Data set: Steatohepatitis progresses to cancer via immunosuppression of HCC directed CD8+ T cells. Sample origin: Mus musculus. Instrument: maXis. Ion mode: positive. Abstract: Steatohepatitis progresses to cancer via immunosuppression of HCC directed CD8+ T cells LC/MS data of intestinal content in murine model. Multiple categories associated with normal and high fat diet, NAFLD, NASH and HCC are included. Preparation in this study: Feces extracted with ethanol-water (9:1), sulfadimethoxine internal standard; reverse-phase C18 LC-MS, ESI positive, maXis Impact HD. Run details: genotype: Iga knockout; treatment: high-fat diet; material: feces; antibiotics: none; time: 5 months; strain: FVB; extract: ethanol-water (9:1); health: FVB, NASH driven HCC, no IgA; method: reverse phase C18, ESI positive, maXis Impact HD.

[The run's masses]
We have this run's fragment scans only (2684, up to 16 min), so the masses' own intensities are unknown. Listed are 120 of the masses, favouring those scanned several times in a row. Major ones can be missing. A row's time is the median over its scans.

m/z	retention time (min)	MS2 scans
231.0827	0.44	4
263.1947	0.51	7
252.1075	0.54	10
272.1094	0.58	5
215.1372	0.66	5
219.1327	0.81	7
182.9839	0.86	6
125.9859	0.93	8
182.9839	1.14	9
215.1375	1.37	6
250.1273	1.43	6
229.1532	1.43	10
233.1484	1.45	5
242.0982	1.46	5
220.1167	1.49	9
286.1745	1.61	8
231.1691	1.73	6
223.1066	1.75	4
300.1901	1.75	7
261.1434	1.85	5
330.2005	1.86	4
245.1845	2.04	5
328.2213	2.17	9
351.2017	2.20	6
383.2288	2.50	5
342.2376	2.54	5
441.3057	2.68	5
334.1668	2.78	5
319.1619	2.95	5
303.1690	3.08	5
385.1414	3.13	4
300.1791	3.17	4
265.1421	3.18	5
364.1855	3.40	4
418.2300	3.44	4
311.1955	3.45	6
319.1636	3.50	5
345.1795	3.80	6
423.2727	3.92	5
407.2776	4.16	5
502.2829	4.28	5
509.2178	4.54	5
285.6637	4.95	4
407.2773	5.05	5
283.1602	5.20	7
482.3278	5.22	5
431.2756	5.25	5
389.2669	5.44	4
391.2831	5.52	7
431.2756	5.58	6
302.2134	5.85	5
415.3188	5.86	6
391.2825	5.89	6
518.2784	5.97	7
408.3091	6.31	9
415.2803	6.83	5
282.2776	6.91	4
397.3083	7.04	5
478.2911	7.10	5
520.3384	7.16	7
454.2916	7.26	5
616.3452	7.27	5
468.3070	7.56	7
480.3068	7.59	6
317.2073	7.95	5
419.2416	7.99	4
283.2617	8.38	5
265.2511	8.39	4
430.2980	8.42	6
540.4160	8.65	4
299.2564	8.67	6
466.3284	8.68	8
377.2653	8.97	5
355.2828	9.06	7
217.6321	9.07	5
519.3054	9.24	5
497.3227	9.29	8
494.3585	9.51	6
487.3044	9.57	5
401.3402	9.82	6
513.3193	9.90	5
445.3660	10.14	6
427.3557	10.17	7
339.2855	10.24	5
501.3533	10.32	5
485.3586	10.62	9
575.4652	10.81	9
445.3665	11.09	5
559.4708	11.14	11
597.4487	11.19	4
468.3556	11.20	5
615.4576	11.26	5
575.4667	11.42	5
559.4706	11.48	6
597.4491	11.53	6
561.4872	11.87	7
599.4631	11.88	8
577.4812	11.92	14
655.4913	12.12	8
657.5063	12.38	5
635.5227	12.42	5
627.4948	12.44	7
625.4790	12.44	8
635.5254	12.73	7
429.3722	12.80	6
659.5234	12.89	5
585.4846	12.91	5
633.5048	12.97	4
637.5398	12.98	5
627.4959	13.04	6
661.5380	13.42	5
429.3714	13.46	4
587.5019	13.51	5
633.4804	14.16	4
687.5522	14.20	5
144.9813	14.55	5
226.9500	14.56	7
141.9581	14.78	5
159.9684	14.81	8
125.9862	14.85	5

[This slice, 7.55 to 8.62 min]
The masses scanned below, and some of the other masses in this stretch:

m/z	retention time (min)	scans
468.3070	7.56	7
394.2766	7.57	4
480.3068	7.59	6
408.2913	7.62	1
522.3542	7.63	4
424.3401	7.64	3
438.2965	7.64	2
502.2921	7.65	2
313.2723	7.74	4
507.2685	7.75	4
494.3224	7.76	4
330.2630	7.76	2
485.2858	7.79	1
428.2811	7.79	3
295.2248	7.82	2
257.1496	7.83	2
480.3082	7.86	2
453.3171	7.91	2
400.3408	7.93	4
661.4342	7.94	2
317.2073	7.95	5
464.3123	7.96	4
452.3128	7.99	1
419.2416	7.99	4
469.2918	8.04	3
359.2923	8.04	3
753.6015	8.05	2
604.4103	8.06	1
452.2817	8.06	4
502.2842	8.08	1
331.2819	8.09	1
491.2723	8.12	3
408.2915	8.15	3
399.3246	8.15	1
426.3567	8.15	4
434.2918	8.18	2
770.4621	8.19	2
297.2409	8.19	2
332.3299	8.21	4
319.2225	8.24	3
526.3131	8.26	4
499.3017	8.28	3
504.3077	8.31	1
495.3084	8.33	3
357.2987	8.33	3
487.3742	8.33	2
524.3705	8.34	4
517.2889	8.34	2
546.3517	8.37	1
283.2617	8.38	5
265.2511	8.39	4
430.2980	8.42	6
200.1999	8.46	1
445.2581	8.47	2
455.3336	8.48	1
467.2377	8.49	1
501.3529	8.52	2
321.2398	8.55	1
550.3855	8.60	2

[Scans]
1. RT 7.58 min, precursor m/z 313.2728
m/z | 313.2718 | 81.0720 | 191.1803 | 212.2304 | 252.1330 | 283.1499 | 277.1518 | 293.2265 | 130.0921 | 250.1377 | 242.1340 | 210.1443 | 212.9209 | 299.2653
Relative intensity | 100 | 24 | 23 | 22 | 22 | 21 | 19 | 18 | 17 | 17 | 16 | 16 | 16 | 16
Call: Best ion formula, uncertain: C19H37O3+. The call may need more than this one scan. Some main peaks are unassigned, so the spectrum may be mixed.

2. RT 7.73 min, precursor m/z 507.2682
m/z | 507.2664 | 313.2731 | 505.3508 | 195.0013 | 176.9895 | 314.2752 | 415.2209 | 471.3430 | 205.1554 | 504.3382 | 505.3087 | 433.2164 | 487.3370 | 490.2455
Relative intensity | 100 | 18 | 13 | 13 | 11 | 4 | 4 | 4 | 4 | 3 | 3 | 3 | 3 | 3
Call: A weak lead: LPG 16:0, C22H45O9P, [M+Na]+.

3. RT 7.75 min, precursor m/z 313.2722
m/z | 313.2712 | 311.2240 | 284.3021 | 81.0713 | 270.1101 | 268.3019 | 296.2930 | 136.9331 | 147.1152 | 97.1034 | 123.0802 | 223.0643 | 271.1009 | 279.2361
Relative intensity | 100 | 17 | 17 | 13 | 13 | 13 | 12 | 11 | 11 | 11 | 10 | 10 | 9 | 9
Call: Best ion formula, uncertain: C19H37O3+.

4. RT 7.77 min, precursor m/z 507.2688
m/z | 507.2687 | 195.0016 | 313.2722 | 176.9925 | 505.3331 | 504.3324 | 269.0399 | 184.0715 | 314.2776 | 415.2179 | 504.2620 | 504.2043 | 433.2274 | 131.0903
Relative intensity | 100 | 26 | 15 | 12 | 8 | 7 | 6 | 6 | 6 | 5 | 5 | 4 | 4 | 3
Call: A weak lead: LPG 16:0, C22H45O9P, [M+Na]+. This scan alone may not settle the call. (p = 0.51).
Peaks: 176.9925 = C3H7NaO5P+; 195.0016 = C3H9NaO6P+; 313.2722 = C19H37O3+ (loss of C3H8NaO6P); 415.2179 = C19H37NaO6P+ (loss of C3H8O3); 507.2687 = precursor

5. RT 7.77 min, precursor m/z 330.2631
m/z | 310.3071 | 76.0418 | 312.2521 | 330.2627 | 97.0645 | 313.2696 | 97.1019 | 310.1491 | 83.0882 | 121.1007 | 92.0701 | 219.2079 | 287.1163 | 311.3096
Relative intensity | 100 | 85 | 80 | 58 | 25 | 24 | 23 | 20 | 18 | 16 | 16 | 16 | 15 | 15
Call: Ion formula C18H36NO4+; adduct and structure open. Some main peaks are unassigned, so the spectrum may be mixed.

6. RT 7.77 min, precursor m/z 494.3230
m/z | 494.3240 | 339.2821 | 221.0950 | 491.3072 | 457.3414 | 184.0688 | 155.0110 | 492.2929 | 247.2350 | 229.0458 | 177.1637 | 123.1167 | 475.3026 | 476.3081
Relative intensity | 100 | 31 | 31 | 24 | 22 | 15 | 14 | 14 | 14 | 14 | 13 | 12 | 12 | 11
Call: Best ion formula, uncertain: C24H49NO7P+.

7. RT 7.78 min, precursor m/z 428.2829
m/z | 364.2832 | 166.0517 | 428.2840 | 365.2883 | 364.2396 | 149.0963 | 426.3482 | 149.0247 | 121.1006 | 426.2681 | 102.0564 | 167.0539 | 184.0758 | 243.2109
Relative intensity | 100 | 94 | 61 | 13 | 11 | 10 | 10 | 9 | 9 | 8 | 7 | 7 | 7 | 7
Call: Best ion formula, uncertain: C23H42NO4S+. This scan alone may not settle the call. (p = 0.76).
Peaks: 121.1006 = C9H13+; 149.0963 = C10H13O+; 166.0517 = C5H12NO3S+; 184.0758 = C12H10NO+; 243.2109 = C18H27+; 364.2396 = C22H36O2S+•; 364.2832 = C22H38NO3+ (loss of CH4OS); 428.2840 = precursor

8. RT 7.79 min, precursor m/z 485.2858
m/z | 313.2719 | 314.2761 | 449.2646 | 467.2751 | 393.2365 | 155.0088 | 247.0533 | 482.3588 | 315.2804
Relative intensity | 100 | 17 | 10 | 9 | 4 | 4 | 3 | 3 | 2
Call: Appears at about the same time as scan 2, and together they fit one molecule, C22H45O9P, as [M+Na]+ there and [M+H]+ here. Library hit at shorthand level: LPG 16:0 | C22H45O9P | [M+H]+. Belongs to lysophosphatidylglycerol.
Peaks: 155.0088 = C3H8O5P+; 313.2719 = C19H37O3+ (loss of C3H9O6P); 449.2646 = C22H42O7P+ (loss of 2 H2O)

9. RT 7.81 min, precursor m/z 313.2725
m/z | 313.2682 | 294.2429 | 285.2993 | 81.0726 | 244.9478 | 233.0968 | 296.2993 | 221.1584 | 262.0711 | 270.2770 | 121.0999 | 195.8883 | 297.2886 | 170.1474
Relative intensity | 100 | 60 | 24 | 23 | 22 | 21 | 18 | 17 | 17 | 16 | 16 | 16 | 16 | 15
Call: No annotation.

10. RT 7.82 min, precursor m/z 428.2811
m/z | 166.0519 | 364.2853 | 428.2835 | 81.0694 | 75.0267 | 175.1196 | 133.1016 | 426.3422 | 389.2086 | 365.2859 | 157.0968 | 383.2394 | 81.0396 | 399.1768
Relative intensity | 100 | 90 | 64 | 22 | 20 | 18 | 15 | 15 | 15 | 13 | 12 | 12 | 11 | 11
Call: Best ion formula, uncertain: C23H42NO4S+.

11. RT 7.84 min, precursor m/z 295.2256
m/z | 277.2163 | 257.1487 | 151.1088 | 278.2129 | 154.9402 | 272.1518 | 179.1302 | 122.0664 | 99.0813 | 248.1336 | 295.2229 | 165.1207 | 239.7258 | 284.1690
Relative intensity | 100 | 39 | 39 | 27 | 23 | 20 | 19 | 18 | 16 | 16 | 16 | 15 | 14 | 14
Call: Ion formula C18H31O3+; adduct and structure open. Some main peaks are unassigned, so the spectrum may be mixed.

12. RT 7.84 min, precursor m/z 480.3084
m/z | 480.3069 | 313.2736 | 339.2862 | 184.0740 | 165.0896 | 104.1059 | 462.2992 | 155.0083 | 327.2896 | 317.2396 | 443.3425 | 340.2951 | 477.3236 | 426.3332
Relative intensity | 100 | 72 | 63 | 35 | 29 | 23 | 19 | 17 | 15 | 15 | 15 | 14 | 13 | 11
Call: Ion formula C23H47NO7P+; adduct and structure open. (p = 0.92). Likely class: Glycerophospholipids. This scan alone may not settle the call.
Peaks: 104.1059 = C5H14NO+; 165.0896 = C10H13O2+; 313.2736 = C19H37O3+ (loss of C4H10NO4P); 327.2896 = C20H39O3+ (loss of C3H8NO4P); 339.2862 = C21H39O3+ (loss of C2H8NO4P); 480.3069 = precursor

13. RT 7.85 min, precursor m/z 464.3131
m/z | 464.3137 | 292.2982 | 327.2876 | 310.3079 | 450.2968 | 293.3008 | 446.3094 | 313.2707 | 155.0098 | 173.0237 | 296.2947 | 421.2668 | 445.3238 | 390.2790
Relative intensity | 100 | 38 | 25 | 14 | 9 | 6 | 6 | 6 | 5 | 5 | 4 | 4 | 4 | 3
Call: Likely the lipid LPE O-18:2 (C23H46NO6P, [M+H]+). This scan alone may not settle the call. (p = 0.76).
Peaks: 155.0098 = C3H8O5P+; 173.0237 = C6H8NO3P+•; 292.2982 = C20H38N+ (loss of C3H9O6P); 296.2947 = C19H38NO+ (loss of C4H9O5P); 310.3079 = C20H40NO+ (loss of C3H7O5P); 313.2707 = C19H37O3+ (loss of C4H10NO3P); 327.2876 = C20H39O3+ (loss of C3H8NO3P); 450.2968 = C22H45NO6P+ (loss of CH2); 464.3137 = precursor

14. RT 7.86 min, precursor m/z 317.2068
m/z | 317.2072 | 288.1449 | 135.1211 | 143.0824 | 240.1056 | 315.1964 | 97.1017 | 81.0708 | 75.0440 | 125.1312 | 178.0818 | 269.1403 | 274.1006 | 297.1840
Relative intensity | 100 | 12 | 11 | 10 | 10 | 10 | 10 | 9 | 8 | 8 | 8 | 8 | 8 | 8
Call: Ion formula C18H30NaO3+; adduct and structure open. Another ion of the same compound would help confirm this.

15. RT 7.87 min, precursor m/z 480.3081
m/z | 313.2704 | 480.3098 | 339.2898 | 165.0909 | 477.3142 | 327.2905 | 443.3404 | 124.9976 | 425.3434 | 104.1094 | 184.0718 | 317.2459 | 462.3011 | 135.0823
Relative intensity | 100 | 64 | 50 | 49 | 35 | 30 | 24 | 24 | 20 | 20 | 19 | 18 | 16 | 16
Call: Ion formula C23H47NO7P+; adduct and structure open. (p = 0.92). Likely class: Glycerophospholipids. This scan alone may not settle the call.
Peaks: 165.0909 = C10H13O2+; 184.0718 = C5H15NO4P+; 313.2704 = C19H37O3+ (loss of C4H10NO4P); 317.2459 = C21H33O2+; 339.2898 = C21H39O3+ (loss of C2H8NO4P); 480.3098 = precursor

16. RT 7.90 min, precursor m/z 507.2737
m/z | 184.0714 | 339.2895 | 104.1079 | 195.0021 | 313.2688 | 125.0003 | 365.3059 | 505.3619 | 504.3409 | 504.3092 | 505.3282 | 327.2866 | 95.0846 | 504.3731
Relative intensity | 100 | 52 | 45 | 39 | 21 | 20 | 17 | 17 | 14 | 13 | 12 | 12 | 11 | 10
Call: Comes out with scan 8, and together they fit one molecule, C22H45O9P, as [M+H]+ there and [M+Na]+ here. Without that clue: By mass alone: 95.0846 C7H11+.

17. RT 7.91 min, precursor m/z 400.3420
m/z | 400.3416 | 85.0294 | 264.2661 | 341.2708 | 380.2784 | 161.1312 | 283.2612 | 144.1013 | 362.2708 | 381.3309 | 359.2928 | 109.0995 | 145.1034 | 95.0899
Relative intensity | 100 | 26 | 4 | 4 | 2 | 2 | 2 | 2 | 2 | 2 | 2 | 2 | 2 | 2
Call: Best ion formula, uncertain: C23H46NO4+.

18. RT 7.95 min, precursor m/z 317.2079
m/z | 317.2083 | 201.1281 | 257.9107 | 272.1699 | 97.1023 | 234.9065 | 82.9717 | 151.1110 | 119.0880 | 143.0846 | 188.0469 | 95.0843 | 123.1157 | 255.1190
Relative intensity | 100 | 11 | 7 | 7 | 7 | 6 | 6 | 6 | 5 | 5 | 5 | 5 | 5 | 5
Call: Ion formula C18H30NaO3+; adduct and structure open. Another ion of the same compound would help confirm this.

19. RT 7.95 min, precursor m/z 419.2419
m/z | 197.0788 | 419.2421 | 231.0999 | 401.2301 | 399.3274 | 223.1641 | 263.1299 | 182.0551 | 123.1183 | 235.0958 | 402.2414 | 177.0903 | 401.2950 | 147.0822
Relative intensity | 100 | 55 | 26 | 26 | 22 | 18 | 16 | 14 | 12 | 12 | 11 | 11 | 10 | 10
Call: Best ion formula, uncertain: C24H35O6+. This scan alone may not settle the call. (p = 0.84).
Peaks: 177.0903 = C11H13O2+; 197.0788 = C10H13O4+; 231.0999 = C14H15O3+ (loss of C10H20O3); 235.0958 = C13H15O4+ (loss of C11H20O2); 401.2301 = C24H33O5+ (loss of H2O); 419.2421 = precursor

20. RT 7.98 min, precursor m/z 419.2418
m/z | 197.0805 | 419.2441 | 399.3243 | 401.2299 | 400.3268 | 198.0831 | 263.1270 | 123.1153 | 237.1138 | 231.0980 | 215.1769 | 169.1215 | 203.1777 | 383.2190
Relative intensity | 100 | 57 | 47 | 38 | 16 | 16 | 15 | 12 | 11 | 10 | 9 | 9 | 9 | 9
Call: Precursor loses H2O to 401.2299.

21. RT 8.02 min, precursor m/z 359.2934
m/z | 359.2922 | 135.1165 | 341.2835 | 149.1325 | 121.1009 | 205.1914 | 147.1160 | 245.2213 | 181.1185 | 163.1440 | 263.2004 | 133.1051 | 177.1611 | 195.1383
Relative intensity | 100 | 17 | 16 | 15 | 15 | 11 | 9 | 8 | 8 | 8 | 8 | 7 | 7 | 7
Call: Ion formula C24H39O2+; adduct and structure open.

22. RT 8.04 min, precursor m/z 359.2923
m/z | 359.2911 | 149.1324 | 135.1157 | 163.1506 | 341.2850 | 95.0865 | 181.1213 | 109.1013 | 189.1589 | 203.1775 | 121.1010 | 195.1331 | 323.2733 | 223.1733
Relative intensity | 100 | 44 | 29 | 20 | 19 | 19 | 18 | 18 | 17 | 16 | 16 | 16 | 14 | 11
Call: Ion formula C24H39O2+; adduct and structure open.

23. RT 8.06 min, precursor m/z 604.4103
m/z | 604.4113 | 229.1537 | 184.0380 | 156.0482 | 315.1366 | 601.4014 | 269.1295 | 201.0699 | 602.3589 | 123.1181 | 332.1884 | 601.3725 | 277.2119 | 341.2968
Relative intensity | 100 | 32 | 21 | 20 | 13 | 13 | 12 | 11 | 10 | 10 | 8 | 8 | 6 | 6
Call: Not annotated.

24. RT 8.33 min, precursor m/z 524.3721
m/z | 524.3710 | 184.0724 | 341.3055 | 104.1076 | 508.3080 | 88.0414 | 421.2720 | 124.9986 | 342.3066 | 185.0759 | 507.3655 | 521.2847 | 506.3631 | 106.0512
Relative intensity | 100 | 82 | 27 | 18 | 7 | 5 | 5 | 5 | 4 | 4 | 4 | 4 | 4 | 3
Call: Tentative: LPC 18:0 (C26H54NO7P, [M+H]+). Class: lysophosphatidylcholine.
Peaks: 124.9986 = C2H6O4P+; 184.0724 = C5H15NO4P+; 524.3710 = precursor

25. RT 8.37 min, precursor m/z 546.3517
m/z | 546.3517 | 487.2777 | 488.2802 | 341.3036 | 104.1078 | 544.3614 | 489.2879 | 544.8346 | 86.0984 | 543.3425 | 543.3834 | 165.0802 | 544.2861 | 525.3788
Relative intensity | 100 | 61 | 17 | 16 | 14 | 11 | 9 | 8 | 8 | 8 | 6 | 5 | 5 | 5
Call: Elutes with scan 24, and together they fit one molecule, C26H54NO7P, as [M+H]+ there and [M+Na]+ here. A weak lead: LPC 18:0, C26H54NO7P, [M+Na]+. (p = 0.68).
Peaks: 341.3036 = C21H41O3+; 487.2777 = C23H45NaO7P+ (loss of C3H9N); 546.3517 = precursor

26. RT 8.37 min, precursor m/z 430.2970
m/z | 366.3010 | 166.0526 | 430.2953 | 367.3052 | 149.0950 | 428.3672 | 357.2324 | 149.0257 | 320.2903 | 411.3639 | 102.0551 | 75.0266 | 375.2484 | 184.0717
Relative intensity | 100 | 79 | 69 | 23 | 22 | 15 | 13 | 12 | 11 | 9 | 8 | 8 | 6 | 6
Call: Ion C23H44NO4S+, likely [M+H]+ of C23H43NO4S; structure open.

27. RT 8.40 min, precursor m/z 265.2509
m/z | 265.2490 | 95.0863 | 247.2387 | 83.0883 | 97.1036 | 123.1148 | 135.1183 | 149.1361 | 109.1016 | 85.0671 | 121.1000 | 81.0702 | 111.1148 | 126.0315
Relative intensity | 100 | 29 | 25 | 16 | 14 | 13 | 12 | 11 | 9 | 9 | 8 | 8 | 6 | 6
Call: By mass alone: 121.1000 C9H13+, 81.0702 C6H9+.

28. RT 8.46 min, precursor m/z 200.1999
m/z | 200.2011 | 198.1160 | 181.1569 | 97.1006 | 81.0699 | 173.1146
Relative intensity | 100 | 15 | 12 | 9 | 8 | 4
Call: Ion formula C12H26NO+; adduct and structure open.

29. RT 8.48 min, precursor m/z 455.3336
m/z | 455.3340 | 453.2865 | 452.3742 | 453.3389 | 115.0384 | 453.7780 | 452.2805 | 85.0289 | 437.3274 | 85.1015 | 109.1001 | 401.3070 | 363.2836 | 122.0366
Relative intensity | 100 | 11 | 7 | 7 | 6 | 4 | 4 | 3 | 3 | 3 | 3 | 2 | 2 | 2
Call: By mass alone: 115.0384 C5H7O3+, 109.1001 C8H13+, 85.1015 C6H13+, 85.0289 C4H5O2+.

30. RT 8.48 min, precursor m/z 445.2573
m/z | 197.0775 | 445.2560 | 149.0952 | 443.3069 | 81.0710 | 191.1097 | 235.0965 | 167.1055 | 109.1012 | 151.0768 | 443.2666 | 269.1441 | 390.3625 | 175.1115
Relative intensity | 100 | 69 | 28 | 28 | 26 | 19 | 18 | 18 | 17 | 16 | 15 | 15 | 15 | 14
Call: By mass alone: 109.1012 C8H13+.

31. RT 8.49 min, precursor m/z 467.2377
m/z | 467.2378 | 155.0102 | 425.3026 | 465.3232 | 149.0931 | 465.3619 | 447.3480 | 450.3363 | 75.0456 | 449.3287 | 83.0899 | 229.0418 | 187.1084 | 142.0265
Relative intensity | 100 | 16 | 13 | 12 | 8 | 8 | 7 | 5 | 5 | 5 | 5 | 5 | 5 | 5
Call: Best ion formula, uncertain: C26H36NaO6+.

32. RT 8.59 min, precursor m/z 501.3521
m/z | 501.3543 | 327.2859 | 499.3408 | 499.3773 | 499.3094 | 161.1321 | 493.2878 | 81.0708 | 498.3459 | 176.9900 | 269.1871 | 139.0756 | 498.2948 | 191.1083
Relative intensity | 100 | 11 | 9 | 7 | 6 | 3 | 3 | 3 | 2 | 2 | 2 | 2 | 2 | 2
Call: Best ion formula, uncertain: C29H50NaO5+. Another ion of the same compound would help confirm this.

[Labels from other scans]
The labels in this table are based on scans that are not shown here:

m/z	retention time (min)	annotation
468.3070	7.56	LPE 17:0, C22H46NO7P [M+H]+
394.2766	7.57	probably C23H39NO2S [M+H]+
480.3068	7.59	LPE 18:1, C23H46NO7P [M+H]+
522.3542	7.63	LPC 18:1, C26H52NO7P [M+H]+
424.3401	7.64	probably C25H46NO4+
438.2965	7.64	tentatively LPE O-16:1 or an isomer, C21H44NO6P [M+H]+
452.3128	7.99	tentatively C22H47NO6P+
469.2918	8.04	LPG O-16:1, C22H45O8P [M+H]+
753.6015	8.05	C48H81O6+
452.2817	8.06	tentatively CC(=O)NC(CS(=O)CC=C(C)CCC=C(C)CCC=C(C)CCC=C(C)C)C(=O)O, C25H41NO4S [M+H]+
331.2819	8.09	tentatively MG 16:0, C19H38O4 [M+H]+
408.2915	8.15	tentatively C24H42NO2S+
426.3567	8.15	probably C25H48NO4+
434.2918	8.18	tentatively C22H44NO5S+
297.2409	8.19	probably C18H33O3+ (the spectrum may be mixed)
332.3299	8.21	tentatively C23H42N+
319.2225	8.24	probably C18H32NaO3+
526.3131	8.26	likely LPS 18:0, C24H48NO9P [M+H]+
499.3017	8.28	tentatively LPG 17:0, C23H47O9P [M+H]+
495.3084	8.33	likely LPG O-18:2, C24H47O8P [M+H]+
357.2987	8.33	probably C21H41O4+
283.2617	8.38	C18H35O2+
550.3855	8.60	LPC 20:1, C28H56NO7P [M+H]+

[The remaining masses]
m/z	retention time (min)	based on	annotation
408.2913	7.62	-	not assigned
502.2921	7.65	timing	probably [M+Na]+ of the molecule that gives 480.3068 (LPE 18:1)
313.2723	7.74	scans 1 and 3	tentatively C19H37O3+ (the spectrum may be mixed)
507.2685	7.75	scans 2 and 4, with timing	probably [M+Na]+ of the molecule that gives 485.2858 (putatively LPG 16:0)
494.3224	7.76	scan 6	tentatively C24H49NO7P+
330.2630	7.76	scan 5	probably C18H36NO4+ (the spectrum may be mixed)
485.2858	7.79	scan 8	putatively LPG 16:0, C22H45O9P [M+H]+
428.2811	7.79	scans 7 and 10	tentatively C23H42NO4S+
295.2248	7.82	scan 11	probably C18H31O3+ (the spectrum may be mixed)
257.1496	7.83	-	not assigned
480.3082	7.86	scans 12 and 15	probably C23H47NO7P+
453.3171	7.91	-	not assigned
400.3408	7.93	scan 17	tentatively C23H46NO4+
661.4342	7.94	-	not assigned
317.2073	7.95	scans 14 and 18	probably C18H30NaO3+
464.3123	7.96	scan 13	likely LPE O-18:2, C23H46NO6P [M+H]+
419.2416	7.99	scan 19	tentatively C24H35O6+
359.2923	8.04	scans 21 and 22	probably C24H39O2+
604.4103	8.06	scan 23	not assigned
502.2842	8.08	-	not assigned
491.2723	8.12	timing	probably [M+Na]+ of the molecule that gives 469.2918 (LPG O-16:1)
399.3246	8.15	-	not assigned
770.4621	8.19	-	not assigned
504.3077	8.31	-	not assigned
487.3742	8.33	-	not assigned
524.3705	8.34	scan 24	tentatively LPC 18:0 or an isomer, C26H54NO7P [M+H]+
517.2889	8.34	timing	probably [M+Na]+ of the molecule that gives 495.3084 (likely LPG O-18:2)
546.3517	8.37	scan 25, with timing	probably [M+Na]+ of the molecule that gives 524.3705 (tentatively LPC 18:0 or an isomer)
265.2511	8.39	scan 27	not assigned
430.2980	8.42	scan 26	probably C23H43NO4S [M+H]+
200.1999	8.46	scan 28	probably C12H26NO+
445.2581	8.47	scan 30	not assigned
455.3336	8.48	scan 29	not assigned
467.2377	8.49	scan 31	tentatively C26H36NaO6+
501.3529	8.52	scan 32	tentatively C29H50NaO5+
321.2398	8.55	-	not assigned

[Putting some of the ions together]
- At 7.59 min, 2 masses probably come from one molecule, LPE 18:1 (C23H46NO7P): 480.3068 [M+H]+ and 502.2921 [M+Na]+.
- At 7.79 min, 2 masses probably come from one molecule, putatively LPG 16:0 (C22H45O9P): 485.2858 [M+H]+ and 507.2685 [M+Na]+.
- At 8.04 min, 2 masses probably come from one molecule, LPG O-16:1 (C22H45O8P): 469.2918 [M+H]+ and 491.2723 [M+Na]+.
- At 8.33 min, 2 masses probably come from one molecule, likely LPG O-18:2 (C24H47O8P): 495.3084 [M+H]+ and 517.2889 [M+Na]+.
- At 8.34 min, 2 masses probably come from one molecule, tentatively LPC 18:0 or an isomer (C26H54NO7P): 524.3705 [M+H]+ and 546.3517 [M+Na]+.